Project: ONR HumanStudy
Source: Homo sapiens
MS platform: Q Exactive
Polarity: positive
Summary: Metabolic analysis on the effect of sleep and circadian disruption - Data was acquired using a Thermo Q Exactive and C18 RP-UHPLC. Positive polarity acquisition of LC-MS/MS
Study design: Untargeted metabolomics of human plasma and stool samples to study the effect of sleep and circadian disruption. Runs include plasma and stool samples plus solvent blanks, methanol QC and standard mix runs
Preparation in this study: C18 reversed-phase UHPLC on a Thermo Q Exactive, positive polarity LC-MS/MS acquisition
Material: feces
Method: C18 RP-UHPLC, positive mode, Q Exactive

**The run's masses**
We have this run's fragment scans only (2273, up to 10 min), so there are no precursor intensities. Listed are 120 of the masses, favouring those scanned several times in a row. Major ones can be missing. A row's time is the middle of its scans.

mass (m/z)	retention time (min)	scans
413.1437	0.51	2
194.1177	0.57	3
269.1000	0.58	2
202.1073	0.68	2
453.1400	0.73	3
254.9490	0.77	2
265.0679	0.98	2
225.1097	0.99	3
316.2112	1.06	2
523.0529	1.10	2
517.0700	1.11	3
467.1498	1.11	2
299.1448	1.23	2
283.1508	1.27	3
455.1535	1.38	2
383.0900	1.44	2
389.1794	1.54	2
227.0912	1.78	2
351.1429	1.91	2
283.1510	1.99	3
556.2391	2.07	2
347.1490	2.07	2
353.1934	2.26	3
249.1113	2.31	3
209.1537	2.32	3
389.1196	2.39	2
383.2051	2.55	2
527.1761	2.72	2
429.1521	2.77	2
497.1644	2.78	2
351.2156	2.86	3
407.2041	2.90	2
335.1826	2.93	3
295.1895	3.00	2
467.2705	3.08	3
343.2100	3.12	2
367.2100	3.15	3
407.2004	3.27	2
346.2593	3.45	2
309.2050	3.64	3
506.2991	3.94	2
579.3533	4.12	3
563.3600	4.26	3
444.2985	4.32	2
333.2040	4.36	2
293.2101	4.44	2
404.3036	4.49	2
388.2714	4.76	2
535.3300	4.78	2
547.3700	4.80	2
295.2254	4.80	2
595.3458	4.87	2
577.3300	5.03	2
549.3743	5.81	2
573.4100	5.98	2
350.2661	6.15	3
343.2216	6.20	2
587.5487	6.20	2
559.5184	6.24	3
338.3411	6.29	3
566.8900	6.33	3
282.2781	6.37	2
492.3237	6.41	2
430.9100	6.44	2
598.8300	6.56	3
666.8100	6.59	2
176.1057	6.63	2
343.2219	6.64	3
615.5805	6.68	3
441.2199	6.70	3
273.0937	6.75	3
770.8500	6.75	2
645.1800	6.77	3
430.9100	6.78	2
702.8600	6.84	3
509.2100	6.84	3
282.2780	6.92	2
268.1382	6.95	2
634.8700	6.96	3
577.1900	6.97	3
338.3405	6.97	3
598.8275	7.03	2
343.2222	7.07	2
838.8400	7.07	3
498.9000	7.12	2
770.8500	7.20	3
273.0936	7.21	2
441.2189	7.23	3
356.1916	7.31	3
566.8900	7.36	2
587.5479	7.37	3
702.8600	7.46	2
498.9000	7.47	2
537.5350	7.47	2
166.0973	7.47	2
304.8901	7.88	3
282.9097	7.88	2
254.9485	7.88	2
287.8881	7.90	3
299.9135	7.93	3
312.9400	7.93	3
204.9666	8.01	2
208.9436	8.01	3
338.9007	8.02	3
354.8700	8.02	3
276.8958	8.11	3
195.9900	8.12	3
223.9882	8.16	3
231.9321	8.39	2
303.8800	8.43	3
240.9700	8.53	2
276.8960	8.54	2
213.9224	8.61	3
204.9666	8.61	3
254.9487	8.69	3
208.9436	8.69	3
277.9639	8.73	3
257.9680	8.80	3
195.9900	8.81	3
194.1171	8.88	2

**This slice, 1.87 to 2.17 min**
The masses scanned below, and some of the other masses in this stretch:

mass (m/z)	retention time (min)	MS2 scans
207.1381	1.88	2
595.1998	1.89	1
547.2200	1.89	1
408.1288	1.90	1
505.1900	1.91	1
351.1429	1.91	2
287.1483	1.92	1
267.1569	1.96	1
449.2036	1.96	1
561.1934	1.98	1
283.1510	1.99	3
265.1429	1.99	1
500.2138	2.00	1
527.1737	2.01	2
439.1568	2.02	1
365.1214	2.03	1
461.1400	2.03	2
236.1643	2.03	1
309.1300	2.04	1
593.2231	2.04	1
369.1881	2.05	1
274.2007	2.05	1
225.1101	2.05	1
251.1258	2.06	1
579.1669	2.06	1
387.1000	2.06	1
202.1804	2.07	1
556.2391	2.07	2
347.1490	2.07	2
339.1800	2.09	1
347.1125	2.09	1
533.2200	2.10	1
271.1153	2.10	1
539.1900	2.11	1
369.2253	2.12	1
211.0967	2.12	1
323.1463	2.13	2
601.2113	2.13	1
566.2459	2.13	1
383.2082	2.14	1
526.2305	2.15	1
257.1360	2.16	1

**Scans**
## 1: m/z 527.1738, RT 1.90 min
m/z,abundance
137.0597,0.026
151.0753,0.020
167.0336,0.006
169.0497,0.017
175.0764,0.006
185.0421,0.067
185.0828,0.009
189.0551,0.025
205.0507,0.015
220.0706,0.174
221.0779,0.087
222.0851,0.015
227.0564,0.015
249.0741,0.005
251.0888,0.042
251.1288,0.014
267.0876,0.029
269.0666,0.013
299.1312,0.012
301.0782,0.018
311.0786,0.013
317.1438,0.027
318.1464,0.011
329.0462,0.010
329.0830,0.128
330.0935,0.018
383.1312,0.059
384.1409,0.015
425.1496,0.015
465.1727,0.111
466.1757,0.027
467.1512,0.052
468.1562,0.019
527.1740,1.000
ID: Ion C22H32NaO13+, likely [M+Na]+ of C22H32O13; structure open. Estimated probability 0.96. Likely class: Saccharolipids.
Peaks:
  137.0597 C8H9O2+
  151.0753 C9H11O2+
  169.0497 C8H9O4+
  185.0421 C6H10NaO5+
  189.0551 C11H9O3+
  205.0507 C11H9O4+
  221.0779 C10H14NaO4+
  227.0564 C10H11O6+
  251.0888 C11H16NaO5+
  251.1288 C14H19O4+
  267.0876 C13H15O6+
  269.0666 C12H13O7+
  299.1312 C11H23O9+
  301.0782 C9H17O11+
  311.0786 C14H15O8+
  317.1438 C11H25O10+
  329.0462 C11H14NaO10+
  329.0830 C12H18NaO9+
  465.1727 C21H30NaO10+
  467.1512 C20H28NaO11+
  527.1740 precursor
Ranked candidates for C22H32O13 [M+Na]+:
  COc1cc(CCO)cc(OC)c1OC1OC(COC(=O)CC(C)(O)CC(=O)O)C(O)C(O)C1O (in silico) 0.10
  COc1cc(CC(O)CO)ccc1OC1OC(COC(=O)CC(C)(O)CC(=O)O)C(O)C(O)C1O (in silico) 0.04
  something else 0.86

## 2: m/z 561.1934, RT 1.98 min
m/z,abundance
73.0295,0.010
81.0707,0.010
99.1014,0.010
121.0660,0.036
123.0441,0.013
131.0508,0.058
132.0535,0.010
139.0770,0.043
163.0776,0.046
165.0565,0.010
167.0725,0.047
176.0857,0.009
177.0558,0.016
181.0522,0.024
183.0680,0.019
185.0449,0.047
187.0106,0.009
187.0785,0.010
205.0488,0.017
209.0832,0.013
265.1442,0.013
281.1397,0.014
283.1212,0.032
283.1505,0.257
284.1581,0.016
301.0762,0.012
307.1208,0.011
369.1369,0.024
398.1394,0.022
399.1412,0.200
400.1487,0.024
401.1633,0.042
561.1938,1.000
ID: Ion C26H34NaO12+, likely [M+Na]+ of C26H34O12; structure open. Estimated probability 0.95.
Peaks:
  73.0295 C3H5O2+
  81.0707 C6H9+
  121.0660 C8H9O+
  123.0441 C7H7O2+
  177.0558 C10H9O3+
  185.0449 C8H9O5+
  265.1442 C15H21O4+
  281.1397 C15H21O5+
  301.0762 C9H17O11+
  399.1412 C20H24NaO7+
  401.1633 C15H29O12+
  561.1938 precursor

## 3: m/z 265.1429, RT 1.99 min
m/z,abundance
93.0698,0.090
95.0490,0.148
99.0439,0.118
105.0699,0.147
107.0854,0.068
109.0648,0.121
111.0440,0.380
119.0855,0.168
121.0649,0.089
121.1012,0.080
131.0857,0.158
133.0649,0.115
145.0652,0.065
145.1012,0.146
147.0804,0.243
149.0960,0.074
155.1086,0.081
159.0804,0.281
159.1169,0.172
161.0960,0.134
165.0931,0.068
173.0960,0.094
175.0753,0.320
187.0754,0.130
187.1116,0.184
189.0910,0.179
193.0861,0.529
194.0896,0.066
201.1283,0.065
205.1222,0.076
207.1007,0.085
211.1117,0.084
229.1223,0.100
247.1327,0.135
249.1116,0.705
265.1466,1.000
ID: Losses from the precursor: H2O to 247.1327, 2 H2O to 229.1223, 3 H2O to 211.1117, C6H10O4 to 119.0855. Formula candidates: C15H21O4+, score 0.88. Under C15H21O4+: peaks explained: 249.1116 C14H17O4+, 247.1327 C15H19O3+, 229.1223 C15H17O2+, 211.1117 C15H15O+, 207.1007 C12H15O3+, 205.1222 C13H17O2+, 201.1283 C14H17O+, 193.0861 C11H13O3+, 189.0910 C12H13O2+, 187.1116 C13H15O+, 187.0754 C12H11O2+, 175.0753 C11H11O2+, 173.0960 C12H13O+, 161.0960 C11H13O+, 159.1169 C12H15+, 159.0804 C11H11O+, 149.0960 C10H13O+, 147.0804 C10H11O+, 145.1012 C11H13+, 145.0652 C10H9O+, 133.0649 C9H9O+, 131.0857 C10H11+, 121.1012 C9H13+, 121.0649 C8H9O+, 119.0855 C9H11+, 111.0440 C6H7O2+, 109.0648 C7H9O+, 107.0854 C8H11+, 105.0699 C8H9+, 99.0439 C5H7O2+, 95.0490 C6H7O+, 93.0698 C7H9+. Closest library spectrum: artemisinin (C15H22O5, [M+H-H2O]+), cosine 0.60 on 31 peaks; too weak to name it. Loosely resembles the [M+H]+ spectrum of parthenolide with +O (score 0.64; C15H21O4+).

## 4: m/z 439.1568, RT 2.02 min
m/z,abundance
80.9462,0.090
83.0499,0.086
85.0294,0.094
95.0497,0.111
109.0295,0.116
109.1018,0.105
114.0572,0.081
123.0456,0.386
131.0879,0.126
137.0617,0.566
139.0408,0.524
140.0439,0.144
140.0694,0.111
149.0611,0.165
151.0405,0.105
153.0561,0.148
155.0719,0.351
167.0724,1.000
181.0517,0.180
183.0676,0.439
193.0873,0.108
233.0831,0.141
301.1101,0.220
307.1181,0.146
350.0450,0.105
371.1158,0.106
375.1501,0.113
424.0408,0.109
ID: Fragments with one fitting formula: 109.1018 C8H13+, 85.0294 C4H5O2+.

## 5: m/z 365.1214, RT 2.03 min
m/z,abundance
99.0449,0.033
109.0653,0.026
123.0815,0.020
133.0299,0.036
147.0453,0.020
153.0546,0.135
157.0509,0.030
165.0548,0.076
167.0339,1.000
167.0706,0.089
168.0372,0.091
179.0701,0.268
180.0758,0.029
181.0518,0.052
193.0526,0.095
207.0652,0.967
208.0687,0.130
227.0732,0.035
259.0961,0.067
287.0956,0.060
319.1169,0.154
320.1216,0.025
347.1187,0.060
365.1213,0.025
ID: Tentative composition C18H21O8+. Estimated probability 0.63.
Peaks:
  153.0546 C8H9O3+
  165.0548 C9H9O3+
  167.0339 C8H7O4+
  167.0706 C9H11O3+
  179.0701 C10H11O3+
  207.0652 C11H11O4+
  259.0961 C15H15O4+
  319.1169 C17H19O6+
  365.1213 precursor

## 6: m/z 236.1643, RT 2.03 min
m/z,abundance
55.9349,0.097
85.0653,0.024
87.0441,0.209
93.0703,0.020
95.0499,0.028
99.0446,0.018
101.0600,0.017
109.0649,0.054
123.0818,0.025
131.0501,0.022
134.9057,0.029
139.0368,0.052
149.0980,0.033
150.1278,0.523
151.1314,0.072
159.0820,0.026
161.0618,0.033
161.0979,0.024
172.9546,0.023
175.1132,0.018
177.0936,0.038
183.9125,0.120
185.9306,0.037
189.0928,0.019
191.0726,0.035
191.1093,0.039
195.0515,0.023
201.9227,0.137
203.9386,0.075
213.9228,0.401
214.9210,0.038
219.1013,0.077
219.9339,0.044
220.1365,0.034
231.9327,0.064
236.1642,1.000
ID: Composition C14H22NO2+; not identified further. A better scan would help confirm this.

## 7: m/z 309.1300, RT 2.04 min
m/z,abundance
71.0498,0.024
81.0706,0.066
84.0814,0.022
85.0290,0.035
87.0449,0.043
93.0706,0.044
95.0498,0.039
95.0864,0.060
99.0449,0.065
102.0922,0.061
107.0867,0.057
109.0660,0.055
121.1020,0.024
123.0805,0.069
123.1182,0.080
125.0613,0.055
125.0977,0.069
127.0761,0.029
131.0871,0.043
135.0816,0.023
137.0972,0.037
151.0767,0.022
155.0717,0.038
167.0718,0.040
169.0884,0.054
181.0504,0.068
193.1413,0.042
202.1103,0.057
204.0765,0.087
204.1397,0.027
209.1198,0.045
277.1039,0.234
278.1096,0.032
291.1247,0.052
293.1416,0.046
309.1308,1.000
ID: Ion C14H22NaO6+, likely [M+Na]+ of C14H22O6; structure open. A better scan would help confirm this. Estimated probability 0.78.
Peaks:
  71.0498 C4H7O+
  81.0706 C6H9+
  85.0290 C4H5O2+
  87.0449 C4H7O2+
  93.0706 C7H9+
  95.0498 C6H7O+
  95.0864 C7H11+
  99.0449 C5H7O2+
  107.0867 C8H11+
  109.0660 C7H9O+
  121.1020 C9H13+
  123.0805 C8H11O+
  123.1182 C9H15+
  127.0761 C7H11O2+
  135.0816 C9H11O+
  137.0972 C9H13O+
  151.0767 C9H11O2+
  155.0717 C8H11O3+
  167.0718 C9H11O3+
  181.0504 C9H9O4+
  277.1039 C13H18NaO5+
  309.1308 precursor

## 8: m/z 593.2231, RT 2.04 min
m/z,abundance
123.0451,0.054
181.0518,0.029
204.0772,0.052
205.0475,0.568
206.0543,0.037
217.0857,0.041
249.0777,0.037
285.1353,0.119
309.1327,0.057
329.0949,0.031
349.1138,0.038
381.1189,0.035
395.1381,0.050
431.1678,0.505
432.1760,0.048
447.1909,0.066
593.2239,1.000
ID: Tentative composition C27H38NaO13+. A better scan would help confirm this. Estimated probability 0.76.
Peaks:
  123.0451 C7H7O2+
  217.0857 C13H13O3+
  249.0777 C13H13O5+
  285.1353 C14H21O6+
  349.1138 C14H21O10+
  431.1678 C21H28NaO8+
  593.2239 precursor

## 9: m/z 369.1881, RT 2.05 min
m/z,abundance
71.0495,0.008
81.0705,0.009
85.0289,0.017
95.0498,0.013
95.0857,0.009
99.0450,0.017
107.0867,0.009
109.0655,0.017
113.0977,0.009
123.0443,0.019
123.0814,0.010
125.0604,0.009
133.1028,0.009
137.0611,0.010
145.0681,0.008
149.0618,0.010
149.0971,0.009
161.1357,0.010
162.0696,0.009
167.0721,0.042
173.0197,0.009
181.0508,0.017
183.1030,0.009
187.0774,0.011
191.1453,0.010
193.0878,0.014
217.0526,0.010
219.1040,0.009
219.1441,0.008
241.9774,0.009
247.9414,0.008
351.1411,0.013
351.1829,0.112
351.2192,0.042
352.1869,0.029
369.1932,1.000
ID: Fragments with one fitting formula: 107.0867 C8H11+, 95.0857 C7H11+, 85.0289 C4H5O2+, 81.0705 C6H9+.

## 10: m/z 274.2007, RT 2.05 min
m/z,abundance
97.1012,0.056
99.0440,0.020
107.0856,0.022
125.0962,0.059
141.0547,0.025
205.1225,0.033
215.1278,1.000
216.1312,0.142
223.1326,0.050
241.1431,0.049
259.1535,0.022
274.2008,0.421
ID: Ion C14H28NO4+, likely [M]+ of C14H28NO4; structure open. Estimated probability 0.82.
Peaks:
  97.1012 C7H13+
  215.1278 C11H19O4+
  274.2008 precursor
Ranked candidates for C14H28NO4 [M]+:
  2-(8-carboxyoctanoyloxy)ethyl-trimethylazanium, C[N+](C)(C)CCOC(=O)CCCCCCCC(=O)O (in silico) 0.11
  something else 0.89

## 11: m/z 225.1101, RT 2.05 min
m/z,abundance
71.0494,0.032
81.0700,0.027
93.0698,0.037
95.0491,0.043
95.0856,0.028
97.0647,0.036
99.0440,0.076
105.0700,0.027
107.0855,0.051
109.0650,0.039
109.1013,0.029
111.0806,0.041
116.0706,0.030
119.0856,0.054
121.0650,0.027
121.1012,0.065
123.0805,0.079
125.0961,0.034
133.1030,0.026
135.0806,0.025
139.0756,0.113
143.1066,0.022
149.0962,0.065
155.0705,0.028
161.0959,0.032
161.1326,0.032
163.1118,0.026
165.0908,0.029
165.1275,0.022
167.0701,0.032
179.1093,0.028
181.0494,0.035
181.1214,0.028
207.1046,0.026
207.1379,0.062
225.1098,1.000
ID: Losses from the precursor: CO2 to 181.1214. Fragments with one fitting formula: 121.1012 C9H13+, 119.0856 C9H11+, 116.0706 C5H10NO2+, 109.1013 C8H13+, 107.0855 C8H11+, 105.0700 C8H9+, 95.0856 C7H11+, 93.0698 C7H9+, 81.0700 C6H9+.

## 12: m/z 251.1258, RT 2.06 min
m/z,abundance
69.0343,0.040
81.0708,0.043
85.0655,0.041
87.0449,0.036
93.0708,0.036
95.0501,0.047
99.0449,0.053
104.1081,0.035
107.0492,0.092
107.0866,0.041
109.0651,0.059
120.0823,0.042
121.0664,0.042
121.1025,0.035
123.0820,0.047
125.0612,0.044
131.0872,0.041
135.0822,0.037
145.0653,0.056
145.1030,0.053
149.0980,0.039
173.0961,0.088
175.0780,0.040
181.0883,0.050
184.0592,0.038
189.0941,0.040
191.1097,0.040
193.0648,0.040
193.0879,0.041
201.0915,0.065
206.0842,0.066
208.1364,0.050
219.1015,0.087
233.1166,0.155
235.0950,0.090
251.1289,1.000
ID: Losses from the precursor: H2O to 233.1166, CH4O to 219.1015. Fragments with one fitting formula: 121.1025 C9H13+, 107.0866 C8H11+, 104.1081 C5H14NO+, 93.0708 C7H9+, 87.0449 C4H7O2+, 81.0708 C6H9+. Often a marker: 104.1081 (choline); isomers are possible.

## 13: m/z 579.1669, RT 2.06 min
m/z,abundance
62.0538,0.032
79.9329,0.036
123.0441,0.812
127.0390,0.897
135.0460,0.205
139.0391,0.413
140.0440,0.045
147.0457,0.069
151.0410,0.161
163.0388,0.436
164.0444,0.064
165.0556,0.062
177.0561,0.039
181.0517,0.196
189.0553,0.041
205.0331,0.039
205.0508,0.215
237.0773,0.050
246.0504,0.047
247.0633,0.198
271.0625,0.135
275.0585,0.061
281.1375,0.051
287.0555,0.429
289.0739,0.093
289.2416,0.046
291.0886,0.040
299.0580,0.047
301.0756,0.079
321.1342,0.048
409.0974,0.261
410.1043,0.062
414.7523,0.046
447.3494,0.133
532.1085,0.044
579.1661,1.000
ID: Ion C25H32NaO14+, likely [M+Na]+ of C25H32O14; structure open. Estimated probability 0.78.
Peaks:
  123.0441 C7H7O2+
  127.0390 C6H7O3+
  139.0391 C7H7O3+
  163.0388 C9H7O3+
  165.0556 C9H9O3+
  177.0561 C10H9O3+
  189.0553 C11H9O3+
  205.0508 C11H9O4+
  237.0773 C12H13O5+
  271.0625 C15H11O5+
  275.0585 C7H15O11+
  287.0555 C15H11O6+
  289.0739 C8H17O11+
  291.0886 C15H15O6+
  301.0756 C9H17O11+
  321.1342 C17H21O6+
  579.1661 precursor

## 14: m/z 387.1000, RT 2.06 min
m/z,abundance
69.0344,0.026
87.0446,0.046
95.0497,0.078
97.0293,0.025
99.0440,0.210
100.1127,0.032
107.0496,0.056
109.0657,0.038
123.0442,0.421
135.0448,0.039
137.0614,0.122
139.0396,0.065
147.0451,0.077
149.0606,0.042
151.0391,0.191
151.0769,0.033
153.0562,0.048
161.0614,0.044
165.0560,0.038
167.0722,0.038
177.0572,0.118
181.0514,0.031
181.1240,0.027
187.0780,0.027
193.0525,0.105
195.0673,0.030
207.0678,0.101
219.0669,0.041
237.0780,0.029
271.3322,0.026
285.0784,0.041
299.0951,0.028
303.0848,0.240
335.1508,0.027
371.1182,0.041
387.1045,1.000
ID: Fragments with one fitting formula: 100.1127 C6H14N+, 87.0446 C4H7O2+.

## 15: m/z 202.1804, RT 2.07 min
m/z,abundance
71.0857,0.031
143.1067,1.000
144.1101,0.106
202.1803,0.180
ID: [M]+ of C11H24NO2; best candidate, uncertain: Hexanoylcholine, CCCCCC(=O)OCC[N+](C)(C)C. Estimated probability 0.51. Likely class: Organonitrogen compounds.
Peaks:
  143.1067 C8H15O2+
  202.1803 precursor
Ranked candidates for C11H24NO2 [M]+:
  Hexanoylcholine, CCCCCC(=O)OCC[N+](C)(C)C 0.51
  something else 0.49

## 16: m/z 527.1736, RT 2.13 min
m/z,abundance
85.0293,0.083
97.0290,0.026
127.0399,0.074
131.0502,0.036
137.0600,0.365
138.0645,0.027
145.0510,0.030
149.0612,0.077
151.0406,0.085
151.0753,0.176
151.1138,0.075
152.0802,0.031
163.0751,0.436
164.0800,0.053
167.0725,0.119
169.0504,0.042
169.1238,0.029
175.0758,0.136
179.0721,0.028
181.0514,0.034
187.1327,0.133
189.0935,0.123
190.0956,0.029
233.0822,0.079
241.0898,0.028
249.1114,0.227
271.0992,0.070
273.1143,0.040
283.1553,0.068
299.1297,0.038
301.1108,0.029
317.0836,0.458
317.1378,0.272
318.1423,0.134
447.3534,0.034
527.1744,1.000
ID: Ion C22H32NaO13+, likely [M+Na]+ of C22H32O13; structure open. A better scan would help confirm this. Estimated probability 0.91.
Peaks:
  85.0293 C4H5O2+
  97.0290 C5H5O2+
  127.0399 C6H7O3+
  131.0502 C9H7O+
  137.0600 C8H9O2+
  145.0510 C6H9O4+
  151.0753 C9H11O2+
  163.0751 C10H11O2+
  169.0504 C8H9O4+
  169.1238 C10H17O2+
  175.0758 C11H11O2+
  187.1327 C10H19O3+
  233.0822 C13H13O4+
  241.0898 C8H17O8+
  273.1143 C16H17O4+
  283.1553 C15H23O5+
  301.1108 C10H21O10+
  527.1744 precursor
Ranked candidates for C22H32O13 [M+Na]+:
  COc1cc(C=CCO)cc(OC)c1OC1OC(COC2OCC(O)(CO)C2O)C(O)C(O)C1O 0.16
  something else 0.84

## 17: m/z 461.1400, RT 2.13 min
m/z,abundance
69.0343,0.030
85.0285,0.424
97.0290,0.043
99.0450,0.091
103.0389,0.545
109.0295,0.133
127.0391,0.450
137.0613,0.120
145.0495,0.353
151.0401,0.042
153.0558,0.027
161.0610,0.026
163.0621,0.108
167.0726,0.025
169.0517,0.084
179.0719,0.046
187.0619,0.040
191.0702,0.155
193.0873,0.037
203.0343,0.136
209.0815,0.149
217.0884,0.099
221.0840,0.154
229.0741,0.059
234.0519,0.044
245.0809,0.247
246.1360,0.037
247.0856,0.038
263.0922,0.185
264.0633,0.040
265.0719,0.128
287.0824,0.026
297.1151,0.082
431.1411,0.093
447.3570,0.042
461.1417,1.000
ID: Fragments with one fitting formula: 103.0389 C4H7O3+, 85.0285 C4H5O2+. Formula candidates: C18H25N2O12+, score 0.23.

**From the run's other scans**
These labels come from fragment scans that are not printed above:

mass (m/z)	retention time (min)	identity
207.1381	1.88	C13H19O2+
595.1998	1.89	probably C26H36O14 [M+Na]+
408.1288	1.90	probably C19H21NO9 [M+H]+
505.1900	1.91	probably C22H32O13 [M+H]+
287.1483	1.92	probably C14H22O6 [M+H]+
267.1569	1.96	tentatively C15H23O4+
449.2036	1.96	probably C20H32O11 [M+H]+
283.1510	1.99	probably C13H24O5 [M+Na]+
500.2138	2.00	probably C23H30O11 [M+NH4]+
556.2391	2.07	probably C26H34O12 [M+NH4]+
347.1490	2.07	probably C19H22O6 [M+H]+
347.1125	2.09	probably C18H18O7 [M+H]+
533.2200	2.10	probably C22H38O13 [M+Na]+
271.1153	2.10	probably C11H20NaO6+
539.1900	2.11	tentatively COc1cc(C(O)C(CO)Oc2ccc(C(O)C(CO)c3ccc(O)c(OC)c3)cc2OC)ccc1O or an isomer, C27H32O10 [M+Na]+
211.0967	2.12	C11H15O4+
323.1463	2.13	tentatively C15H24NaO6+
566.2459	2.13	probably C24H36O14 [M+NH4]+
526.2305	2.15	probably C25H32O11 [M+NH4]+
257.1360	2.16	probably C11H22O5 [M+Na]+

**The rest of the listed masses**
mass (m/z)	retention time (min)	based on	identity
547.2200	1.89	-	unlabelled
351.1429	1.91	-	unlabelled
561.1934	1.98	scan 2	probably C26H34O12 [M+Na]+
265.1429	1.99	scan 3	unlabelled
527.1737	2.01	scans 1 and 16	probably C22H32O13 [M+Na]+
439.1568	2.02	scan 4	unlabelled
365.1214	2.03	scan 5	tentatively C18H21O8+
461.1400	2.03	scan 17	unlabelled
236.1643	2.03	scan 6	probably C14H22NO2+
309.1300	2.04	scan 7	probably C14H22O6 [M+Na]+
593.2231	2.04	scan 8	tentatively C27H38NaO13+
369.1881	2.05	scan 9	unlabelled
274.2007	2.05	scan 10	probably C14H28NO4 [M]+
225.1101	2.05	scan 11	unlabelled
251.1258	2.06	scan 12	unlabelled
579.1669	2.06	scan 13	probably C25H32O14 [M+Na]+
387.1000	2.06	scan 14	unlabelled
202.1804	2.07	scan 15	tentatively Hexanoylcholine, C11H24NO2 [M]+
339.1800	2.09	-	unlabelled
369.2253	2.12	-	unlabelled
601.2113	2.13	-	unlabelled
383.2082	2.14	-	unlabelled